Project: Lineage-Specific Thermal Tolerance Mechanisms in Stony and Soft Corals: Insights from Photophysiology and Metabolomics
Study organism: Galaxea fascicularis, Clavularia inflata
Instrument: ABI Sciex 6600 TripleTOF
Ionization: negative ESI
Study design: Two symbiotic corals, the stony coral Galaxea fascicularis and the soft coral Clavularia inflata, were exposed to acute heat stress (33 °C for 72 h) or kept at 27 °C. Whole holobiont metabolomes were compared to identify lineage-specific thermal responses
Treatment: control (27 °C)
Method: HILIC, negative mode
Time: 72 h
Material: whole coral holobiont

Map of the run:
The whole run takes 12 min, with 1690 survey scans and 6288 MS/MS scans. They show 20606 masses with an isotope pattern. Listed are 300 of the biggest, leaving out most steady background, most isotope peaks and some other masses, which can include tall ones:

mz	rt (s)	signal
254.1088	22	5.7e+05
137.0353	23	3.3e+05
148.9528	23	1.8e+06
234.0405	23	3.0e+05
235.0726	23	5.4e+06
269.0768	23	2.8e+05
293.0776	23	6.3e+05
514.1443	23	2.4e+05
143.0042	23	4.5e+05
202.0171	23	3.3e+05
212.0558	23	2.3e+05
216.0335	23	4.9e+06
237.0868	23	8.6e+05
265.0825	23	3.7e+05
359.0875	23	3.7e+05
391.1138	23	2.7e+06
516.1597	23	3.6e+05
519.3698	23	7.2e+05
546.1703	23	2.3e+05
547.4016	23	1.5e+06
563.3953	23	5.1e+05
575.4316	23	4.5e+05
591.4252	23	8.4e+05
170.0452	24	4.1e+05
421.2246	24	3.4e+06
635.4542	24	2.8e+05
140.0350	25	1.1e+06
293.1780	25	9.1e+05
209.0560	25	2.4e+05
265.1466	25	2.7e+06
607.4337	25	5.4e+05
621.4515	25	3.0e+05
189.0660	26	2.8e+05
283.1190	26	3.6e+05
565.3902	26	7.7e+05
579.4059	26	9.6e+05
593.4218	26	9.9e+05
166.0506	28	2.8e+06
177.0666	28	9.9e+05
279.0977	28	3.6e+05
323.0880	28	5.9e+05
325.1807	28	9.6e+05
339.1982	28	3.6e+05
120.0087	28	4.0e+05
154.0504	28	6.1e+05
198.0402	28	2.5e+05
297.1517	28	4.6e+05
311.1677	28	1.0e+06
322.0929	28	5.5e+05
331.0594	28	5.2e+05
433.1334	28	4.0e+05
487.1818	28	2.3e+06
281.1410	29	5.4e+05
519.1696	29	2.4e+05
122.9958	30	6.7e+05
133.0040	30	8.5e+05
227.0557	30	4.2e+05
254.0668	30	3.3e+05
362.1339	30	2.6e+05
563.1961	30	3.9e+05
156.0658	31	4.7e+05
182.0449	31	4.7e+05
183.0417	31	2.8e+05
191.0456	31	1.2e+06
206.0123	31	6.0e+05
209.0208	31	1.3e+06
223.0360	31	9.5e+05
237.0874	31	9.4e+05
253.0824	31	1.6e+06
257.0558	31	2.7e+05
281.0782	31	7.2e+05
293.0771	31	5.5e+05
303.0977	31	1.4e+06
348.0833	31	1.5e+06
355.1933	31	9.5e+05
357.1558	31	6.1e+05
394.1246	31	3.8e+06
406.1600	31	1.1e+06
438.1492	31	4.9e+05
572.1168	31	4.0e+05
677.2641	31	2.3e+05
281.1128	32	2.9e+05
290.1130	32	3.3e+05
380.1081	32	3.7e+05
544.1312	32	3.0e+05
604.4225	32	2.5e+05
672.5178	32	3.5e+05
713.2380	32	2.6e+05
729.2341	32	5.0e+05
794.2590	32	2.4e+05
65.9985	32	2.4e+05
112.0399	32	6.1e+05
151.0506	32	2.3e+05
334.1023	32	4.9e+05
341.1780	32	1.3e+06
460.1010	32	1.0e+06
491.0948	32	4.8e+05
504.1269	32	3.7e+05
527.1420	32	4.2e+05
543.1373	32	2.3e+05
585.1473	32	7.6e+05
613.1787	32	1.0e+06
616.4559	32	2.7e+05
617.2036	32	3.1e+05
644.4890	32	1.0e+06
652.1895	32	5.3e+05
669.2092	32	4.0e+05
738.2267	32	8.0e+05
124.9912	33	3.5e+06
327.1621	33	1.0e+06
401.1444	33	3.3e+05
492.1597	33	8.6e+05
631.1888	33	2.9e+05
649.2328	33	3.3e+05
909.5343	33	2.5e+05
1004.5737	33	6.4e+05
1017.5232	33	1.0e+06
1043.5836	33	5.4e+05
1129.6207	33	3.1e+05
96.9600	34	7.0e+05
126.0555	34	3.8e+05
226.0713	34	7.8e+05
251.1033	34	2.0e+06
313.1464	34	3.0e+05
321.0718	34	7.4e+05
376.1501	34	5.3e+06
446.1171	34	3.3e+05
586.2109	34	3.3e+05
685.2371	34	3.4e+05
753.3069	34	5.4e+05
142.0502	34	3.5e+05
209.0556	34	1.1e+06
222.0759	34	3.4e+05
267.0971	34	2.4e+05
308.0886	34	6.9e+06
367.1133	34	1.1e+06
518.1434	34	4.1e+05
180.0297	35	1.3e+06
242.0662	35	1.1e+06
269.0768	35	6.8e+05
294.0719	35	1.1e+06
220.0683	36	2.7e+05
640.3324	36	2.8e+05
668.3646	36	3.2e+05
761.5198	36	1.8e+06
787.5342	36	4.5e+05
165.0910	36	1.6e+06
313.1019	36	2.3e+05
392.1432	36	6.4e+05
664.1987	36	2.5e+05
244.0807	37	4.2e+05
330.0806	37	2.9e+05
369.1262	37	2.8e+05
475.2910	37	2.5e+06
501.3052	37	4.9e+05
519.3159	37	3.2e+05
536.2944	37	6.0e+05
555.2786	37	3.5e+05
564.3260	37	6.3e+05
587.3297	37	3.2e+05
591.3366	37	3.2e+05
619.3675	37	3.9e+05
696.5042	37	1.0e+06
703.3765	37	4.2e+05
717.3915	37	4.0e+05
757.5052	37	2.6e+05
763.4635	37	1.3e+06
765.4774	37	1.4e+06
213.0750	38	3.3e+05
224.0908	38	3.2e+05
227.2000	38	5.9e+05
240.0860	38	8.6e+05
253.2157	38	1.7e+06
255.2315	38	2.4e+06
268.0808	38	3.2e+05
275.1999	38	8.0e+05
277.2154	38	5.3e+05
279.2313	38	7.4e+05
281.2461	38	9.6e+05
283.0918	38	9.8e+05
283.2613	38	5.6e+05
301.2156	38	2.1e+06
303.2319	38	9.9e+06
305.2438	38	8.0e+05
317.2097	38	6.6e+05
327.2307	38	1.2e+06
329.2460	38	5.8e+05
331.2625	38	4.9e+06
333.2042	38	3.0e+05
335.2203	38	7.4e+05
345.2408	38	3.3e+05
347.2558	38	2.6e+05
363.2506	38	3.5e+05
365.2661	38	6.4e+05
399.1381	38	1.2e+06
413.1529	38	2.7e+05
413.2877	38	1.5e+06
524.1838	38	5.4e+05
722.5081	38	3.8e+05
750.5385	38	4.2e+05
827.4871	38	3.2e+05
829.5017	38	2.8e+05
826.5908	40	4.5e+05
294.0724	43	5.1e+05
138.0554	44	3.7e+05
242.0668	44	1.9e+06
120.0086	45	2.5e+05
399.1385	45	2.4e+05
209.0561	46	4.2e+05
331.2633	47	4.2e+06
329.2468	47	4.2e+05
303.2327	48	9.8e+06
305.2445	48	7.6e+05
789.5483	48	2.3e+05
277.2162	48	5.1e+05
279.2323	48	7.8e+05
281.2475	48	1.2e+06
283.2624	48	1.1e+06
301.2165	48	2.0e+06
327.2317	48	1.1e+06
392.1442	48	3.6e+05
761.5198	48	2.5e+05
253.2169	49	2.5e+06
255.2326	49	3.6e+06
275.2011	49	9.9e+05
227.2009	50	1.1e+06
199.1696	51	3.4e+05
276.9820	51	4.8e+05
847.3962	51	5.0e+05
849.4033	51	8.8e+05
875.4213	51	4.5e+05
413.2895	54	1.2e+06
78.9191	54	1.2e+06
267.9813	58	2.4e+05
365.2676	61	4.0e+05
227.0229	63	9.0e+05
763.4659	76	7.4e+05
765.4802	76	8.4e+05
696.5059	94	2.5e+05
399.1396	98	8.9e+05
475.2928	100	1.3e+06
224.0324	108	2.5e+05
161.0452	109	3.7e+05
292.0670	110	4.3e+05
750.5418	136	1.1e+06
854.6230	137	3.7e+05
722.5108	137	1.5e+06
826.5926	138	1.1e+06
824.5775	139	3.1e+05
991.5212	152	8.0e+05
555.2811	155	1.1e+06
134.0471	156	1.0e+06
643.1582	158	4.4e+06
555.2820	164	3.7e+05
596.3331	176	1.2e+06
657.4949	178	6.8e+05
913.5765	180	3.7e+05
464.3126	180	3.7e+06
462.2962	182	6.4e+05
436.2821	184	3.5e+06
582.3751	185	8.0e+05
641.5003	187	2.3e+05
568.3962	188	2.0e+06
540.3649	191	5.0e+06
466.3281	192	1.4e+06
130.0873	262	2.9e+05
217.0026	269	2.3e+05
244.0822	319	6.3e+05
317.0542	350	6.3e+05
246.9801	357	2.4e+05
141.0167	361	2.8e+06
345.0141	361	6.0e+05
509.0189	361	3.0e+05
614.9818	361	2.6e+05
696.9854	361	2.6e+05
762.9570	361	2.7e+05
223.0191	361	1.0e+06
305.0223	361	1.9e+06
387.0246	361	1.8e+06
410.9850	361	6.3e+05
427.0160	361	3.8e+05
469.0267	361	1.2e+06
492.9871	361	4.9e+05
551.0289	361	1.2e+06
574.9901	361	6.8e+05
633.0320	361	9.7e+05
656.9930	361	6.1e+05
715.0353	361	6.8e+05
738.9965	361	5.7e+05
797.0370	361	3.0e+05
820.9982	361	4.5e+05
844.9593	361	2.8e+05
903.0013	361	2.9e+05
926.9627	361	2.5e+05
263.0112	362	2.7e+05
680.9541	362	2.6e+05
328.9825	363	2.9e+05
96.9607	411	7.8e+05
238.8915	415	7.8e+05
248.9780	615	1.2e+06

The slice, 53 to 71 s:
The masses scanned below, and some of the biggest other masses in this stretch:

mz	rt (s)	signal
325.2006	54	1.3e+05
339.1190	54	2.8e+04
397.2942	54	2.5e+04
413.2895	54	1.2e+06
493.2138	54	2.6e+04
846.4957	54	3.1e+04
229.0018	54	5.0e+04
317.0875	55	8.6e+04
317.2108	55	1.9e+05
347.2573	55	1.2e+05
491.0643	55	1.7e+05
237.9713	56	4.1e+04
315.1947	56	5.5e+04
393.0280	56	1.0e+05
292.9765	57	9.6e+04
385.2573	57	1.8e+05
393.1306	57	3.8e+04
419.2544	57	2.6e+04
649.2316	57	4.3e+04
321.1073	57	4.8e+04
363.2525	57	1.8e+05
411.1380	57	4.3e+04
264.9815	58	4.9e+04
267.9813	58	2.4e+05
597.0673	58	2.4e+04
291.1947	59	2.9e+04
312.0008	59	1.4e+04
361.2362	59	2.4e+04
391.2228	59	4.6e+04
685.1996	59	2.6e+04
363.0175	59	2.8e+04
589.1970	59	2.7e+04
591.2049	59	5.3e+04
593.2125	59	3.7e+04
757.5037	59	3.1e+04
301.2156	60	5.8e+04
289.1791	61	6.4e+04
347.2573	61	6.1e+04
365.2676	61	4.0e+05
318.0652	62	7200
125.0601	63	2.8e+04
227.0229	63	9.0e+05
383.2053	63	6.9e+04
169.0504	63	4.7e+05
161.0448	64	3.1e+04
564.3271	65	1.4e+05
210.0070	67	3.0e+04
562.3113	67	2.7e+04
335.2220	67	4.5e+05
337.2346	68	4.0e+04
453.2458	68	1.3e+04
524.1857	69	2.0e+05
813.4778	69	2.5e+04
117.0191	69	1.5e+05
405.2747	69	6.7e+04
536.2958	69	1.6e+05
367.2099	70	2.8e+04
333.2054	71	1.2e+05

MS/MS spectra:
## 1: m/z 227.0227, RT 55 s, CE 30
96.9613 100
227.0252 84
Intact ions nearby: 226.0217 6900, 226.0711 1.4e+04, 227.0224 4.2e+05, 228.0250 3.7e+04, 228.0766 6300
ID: Ion C6H11O7S-, likely [M-H]- of C6H12O7S; structure open. Confidence 0.88.
Peak assignments:
- m/z 96.9613 HO4S-
- m/z 227.0252 C6H11O7S- precursor

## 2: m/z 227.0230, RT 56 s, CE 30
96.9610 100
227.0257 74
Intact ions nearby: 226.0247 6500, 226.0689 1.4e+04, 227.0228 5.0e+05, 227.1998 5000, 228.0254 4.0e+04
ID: Ion C6H11O7S-, likely [M-H]- of C6H12O7S; structure open. Confidence 0.88.
Peak assignments:
- m/z 96.9610 HO4S-

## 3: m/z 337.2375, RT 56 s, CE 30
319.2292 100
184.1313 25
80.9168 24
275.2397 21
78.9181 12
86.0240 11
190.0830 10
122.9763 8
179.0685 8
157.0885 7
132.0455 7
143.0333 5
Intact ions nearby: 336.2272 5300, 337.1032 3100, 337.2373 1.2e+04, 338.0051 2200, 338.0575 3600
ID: Ion C20H33O4-, likely [M-H]- of C20H34O4; structure open. This scan alone may not settle the call. Confidence 0.74.
Peak assignments:
- m/z 143.0333 C6H7O4-
- m/z 157.0885 C8H13O3-
- m/z 275.2397 C19H31O- loss of CH2O3
- m/z 319.2292 C20H31O3- loss of H2O

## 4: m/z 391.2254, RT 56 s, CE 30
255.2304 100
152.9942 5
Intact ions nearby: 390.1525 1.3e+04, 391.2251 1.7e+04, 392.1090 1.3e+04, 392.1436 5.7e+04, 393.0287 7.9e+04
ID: Formula candidates: C19H36O6P- 0.64. The first would be C19H37O6P as [M-H]-. Under C19H36O6P-: assigned ions: 255.2304 C16H31O2-, 152.9942 C3H6O5P-.

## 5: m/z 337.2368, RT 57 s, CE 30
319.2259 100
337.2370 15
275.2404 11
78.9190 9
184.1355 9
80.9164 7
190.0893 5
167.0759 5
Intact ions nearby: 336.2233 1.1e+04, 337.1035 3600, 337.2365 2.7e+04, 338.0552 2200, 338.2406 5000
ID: Ion C20H33O4-, likely [M-H]- of C20H34O4; structure open. Confidence 0.72.
Peak assignments:
- m/z 275.2404 C19H31O- loss of CH2O3
- m/z 319.2259 C20H31O3- loss of H2O
- m/z 337.2370 C20H33O4- precursor
Ranked candidates for C20H34O4 [M-H]-:
- 10% 7-(3-hydroxy-2-oct-2-enyl-5-oxocyclopentyl)heptanoic acid, CCCCCC=CCC1C(O)CC(=O)C1CCCCCCC(=O)O
- 8% 11-Deoxy-PGE1, CCCCCC(O)C=CC1CCC(=O)C1CCCCCCC(=O)O
- 82% not listed

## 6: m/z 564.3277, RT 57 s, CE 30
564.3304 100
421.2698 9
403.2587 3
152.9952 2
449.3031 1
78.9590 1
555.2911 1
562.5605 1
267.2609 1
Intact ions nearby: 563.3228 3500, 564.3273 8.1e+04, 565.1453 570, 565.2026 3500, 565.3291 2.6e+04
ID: Ion C27H51NO9P-, likely [M-H]- of C27H52NO9P; structure open. Confidence 0.96.
Peak assignments:
- m/z 78.9590 O3P-
- m/z 152.9952 C3H6O5P-
- m/z 403.2587 C21H40O5P-
- m/z 421.2698 C21H42O6P-
- m/z 449.3031 C23H46O6P-
- m/z 564.3304 C27H51NO9P- precursor

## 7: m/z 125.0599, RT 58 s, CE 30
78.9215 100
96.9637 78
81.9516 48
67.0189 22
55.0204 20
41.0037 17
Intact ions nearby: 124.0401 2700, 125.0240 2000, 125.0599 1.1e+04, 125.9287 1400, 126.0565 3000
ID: Best ion formula, uncertain: C7H9O2-. Much of the strong signal is not assigned to this ion.

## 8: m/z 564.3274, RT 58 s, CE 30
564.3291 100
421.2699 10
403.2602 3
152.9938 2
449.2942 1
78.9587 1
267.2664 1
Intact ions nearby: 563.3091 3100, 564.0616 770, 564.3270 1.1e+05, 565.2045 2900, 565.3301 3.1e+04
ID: Ion C27H51NO9P-, likely [M-H]- of C27H52NO9P; structure open. Confidence 0.97.
Peak assignments:
- m/z 78.9587 O3P-
- m/z 152.9938 C3H6O5P-
- m/z 267.2664 C18H35O-
- m/z 403.2602 C21H40O5P-
- m/z 421.2699 C21H42O6P-
- m/z 449.2942 C26H41O6-
- m/z 564.3291 C27H51NO9P- precursor

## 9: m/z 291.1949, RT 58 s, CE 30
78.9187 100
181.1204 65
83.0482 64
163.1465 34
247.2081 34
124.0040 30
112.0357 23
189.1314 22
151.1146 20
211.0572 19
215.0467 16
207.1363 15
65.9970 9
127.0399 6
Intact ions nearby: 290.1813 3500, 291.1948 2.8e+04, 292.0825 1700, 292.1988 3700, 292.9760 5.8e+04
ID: Best ion formula, uncertain: C18H27O3-. This scan alone may not settle the call. Much of the strong signal is not assigned to this ion.

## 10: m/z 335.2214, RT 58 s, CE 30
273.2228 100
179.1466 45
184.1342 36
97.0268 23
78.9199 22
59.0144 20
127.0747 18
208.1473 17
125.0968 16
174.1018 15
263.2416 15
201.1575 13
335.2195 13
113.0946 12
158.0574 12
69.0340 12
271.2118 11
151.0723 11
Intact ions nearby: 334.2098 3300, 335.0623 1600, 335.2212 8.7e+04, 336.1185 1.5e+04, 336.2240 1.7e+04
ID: Best ion formula, uncertain: C20H31O4-.

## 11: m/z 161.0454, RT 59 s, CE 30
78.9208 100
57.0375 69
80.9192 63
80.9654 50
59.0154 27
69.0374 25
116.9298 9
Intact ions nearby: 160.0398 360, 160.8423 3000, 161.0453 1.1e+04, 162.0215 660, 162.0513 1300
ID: The ion is C6H9O5-. This scan alone may not settle the call. Much of the strong signal is not assigned to this ion.

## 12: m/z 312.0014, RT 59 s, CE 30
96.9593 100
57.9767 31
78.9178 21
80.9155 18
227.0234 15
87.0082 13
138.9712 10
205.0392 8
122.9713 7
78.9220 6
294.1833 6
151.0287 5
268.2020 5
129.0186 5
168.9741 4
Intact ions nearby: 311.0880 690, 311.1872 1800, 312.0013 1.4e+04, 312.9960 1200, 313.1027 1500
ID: Likely inorganic or metal-containing ion. Confidence 0.80.

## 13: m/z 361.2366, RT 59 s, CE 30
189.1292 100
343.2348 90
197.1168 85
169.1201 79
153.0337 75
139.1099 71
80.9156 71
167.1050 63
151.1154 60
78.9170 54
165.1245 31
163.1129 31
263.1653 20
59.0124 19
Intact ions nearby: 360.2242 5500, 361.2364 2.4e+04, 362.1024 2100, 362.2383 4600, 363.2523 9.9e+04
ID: The ion is C22H33O4-. This scan alone may not settle the call. Much of the strong signal is not assigned to this ion.

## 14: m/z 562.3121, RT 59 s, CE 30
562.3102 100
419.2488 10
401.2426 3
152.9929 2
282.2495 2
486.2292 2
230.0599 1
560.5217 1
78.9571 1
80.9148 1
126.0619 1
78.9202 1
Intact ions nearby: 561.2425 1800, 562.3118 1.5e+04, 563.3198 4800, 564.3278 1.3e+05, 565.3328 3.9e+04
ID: Best ion formula, uncertain: C27H49NO9P-. This scan alone may not settle the call.

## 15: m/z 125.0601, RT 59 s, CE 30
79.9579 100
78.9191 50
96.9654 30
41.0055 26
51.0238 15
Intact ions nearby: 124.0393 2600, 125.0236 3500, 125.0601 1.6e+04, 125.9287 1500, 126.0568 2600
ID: Best ion formula, uncertain: C7H9O2-. Much of the strong signal is not assigned to this ion.

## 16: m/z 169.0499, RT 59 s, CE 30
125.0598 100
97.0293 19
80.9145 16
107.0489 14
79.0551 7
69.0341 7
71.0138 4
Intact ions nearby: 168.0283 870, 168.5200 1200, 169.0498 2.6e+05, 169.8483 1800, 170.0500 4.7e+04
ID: The ion is C8H9O4-. Confidence 1.00.
Peak assignments:
- m/z 69.0341 C4H5O-
- m/z 71.0138 C3H3O2- loss of C5H6O2
- m/z 79.0551 C6H7- loss of C2H2O4
- m/z 97.0293 C5H5O2- loss of C3H4O2
- m/z 107.0489 C7H7O- loss of CH2O3
- m/z 125.0598 C7H9O2- loss of CO2

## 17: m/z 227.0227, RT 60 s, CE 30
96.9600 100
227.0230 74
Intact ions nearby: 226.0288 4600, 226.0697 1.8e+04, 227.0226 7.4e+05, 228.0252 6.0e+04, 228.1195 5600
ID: Ion C6H11O7S-, likely [M-H]- of C6H12O7S; structure open. Confidence 0.88.
Peak assignments:
- m/z 96.9600 HO4S-
- m/z 227.0230 C6H11O7S- precursor

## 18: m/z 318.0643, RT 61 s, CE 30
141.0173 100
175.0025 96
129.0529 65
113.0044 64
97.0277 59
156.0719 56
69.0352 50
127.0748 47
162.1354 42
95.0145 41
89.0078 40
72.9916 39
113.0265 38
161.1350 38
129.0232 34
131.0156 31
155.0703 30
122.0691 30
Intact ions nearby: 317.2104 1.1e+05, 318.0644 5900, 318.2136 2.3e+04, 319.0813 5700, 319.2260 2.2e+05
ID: By mass alone: 72.9916 C2HO3-. Formula candidates: C15H13ClN3O3- 0.09. The spectrum may be mixed.

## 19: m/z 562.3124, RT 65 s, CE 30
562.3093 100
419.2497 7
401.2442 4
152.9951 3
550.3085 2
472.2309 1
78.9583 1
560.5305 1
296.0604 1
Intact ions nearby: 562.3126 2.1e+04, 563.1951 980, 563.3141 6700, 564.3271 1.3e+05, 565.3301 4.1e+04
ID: Ion C27H49NO9P-, likely [M-H]- of C27H50NO9P; structure open. Confidence 0.71.
Peak assignments:
- m/z 78.9583 O3P-
- m/z 152.9951 C3H6O5P-
- m/z 401.2442 C21H38O5P-
- m/z 562.3093 C27H49NO9P- precursor

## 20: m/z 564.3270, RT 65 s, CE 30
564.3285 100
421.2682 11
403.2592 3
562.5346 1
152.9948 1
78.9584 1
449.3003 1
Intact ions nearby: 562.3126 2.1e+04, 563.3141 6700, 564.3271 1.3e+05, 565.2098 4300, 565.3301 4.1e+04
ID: Ion C27H51NO9P-, likely [M-H]- of C27H52NO9P; structure open.

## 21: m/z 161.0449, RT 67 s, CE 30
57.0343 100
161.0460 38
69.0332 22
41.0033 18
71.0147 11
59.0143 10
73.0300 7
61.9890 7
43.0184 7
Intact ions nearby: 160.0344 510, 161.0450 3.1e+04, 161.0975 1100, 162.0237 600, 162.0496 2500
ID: Ion C6H9O5-, likely [M-H]- of C6H10O5; structure open. Confidence 0.89.
Peak assignments:
- m/z 41.0033 C2HO-
- m/z 43.0184 C2H3O-
- m/z 57.0343 C3H5O-
- m/z 59.0143 C2H3O2-
- m/z 69.0332 C4H5O- loss of C2H4O4
- m/z 71.0147 C3H3O2- loss of C3H6O3
- m/z 73.0300 C3H5O2- loss of C3H4O3
- m/z 161.0460 C6H9O5- precursor
Ranked candidates for C6H10O5 [M-H]-:
- 7% 5,6-dihydroxy-2-oxohexanoic acid, O=C(O)C(=O)CCC(O)CO
- 4% 1,6-anhydro-b-glucose, OC1C2COC(O2)C(O)C1O
- 3% 3-hydroxy-5-(hydroxymethyl)oxolane-3-carboxylic acid, O=C(O)C1(O)COC(CO)C1
- 86% not listed

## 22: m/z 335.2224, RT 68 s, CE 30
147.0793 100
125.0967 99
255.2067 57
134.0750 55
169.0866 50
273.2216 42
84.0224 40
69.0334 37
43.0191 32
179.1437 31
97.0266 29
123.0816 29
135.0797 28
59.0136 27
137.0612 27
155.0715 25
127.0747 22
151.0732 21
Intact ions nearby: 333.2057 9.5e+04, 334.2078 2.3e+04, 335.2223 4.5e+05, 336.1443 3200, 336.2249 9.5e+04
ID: The ion is C20H31O4-. Confidence 1.00.
Peak assignments:
- m/z 43.0191 C2H3O-
- m/z 59.0136 C2H3O2-
- m/z 69.0334 C4H5O-
- m/z 123.0816 C8H11O-
- m/z 125.0967 C8H13O-
- m/z 127.0747 C7H11O2-
- m/z 135.0797 C9H11O-
- m/z 137.0612 C8H9O2-
- m/z 155.0715 C8H11O3-
- m/z 169.0866 C9H13O3-
- m/z 179.1437 C12H19O-
- m/z 273.2216 C19H29O- loss of CH2O3

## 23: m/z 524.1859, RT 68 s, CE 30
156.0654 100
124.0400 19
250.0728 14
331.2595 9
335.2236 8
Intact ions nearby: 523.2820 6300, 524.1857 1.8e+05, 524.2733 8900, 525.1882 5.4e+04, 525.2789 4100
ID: Formula candidates: C23H30N3O11- 0.14.

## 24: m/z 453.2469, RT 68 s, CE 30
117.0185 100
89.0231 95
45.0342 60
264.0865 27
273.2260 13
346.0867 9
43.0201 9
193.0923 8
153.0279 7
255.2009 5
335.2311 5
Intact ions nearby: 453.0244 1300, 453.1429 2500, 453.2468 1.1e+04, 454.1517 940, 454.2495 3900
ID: By mass alone: 89.0231 C3H5O3-, 45.0342 C2H5O-, 43.0201 C2H3O-. Possible markers: 89.0231 (lactate).

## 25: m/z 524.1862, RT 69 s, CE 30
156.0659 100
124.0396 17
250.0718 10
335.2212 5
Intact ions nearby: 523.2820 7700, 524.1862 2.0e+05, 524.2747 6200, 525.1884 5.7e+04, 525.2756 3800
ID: Formula candidates: C23H30N3O11- 0.16.

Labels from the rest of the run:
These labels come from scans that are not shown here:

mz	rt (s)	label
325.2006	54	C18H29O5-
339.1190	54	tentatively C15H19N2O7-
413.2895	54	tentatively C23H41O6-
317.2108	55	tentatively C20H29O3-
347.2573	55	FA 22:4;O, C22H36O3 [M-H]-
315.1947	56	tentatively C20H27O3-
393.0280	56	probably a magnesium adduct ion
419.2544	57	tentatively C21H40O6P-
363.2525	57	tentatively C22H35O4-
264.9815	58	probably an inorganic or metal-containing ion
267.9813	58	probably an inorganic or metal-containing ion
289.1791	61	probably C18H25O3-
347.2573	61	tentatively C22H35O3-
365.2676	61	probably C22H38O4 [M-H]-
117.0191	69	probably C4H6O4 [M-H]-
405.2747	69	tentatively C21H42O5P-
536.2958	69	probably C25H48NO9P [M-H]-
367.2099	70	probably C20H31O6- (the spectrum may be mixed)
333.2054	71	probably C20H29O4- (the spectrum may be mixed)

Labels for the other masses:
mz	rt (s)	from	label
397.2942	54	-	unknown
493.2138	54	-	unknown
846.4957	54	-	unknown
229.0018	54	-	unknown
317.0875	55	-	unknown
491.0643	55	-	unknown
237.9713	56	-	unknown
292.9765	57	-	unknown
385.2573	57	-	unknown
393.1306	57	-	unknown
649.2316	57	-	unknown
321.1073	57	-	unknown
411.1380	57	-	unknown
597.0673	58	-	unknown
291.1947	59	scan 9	tentatively C18H27O3- (the spectrum may be mixed)
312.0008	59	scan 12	probably an inorganic or metal-containing ion
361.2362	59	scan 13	probably C22H33O4- (the spectrum may be mixed)
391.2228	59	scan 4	unknown
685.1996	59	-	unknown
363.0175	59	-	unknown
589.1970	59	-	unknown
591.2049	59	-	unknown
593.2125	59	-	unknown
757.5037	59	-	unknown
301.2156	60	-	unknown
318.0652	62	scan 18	unknown
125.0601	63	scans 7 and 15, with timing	C7H9O2-, probably an in-source fragment of the molecule that gives 169.0504 (C8H9O4-)
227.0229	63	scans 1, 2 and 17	probably C6H12O7S [M-H]-
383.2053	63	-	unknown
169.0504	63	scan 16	C8H9O4-
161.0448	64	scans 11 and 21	probably C6H10O5 [M-H]-
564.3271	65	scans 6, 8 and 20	probably C27H52NO9P [M-H]-
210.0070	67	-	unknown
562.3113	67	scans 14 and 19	probably C27H50NO9P [M-H]-
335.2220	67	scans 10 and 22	tentatively C20H31O4-
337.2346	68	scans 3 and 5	probably C20H34O4 [M-H]-
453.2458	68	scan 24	unknown
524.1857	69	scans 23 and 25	unknown
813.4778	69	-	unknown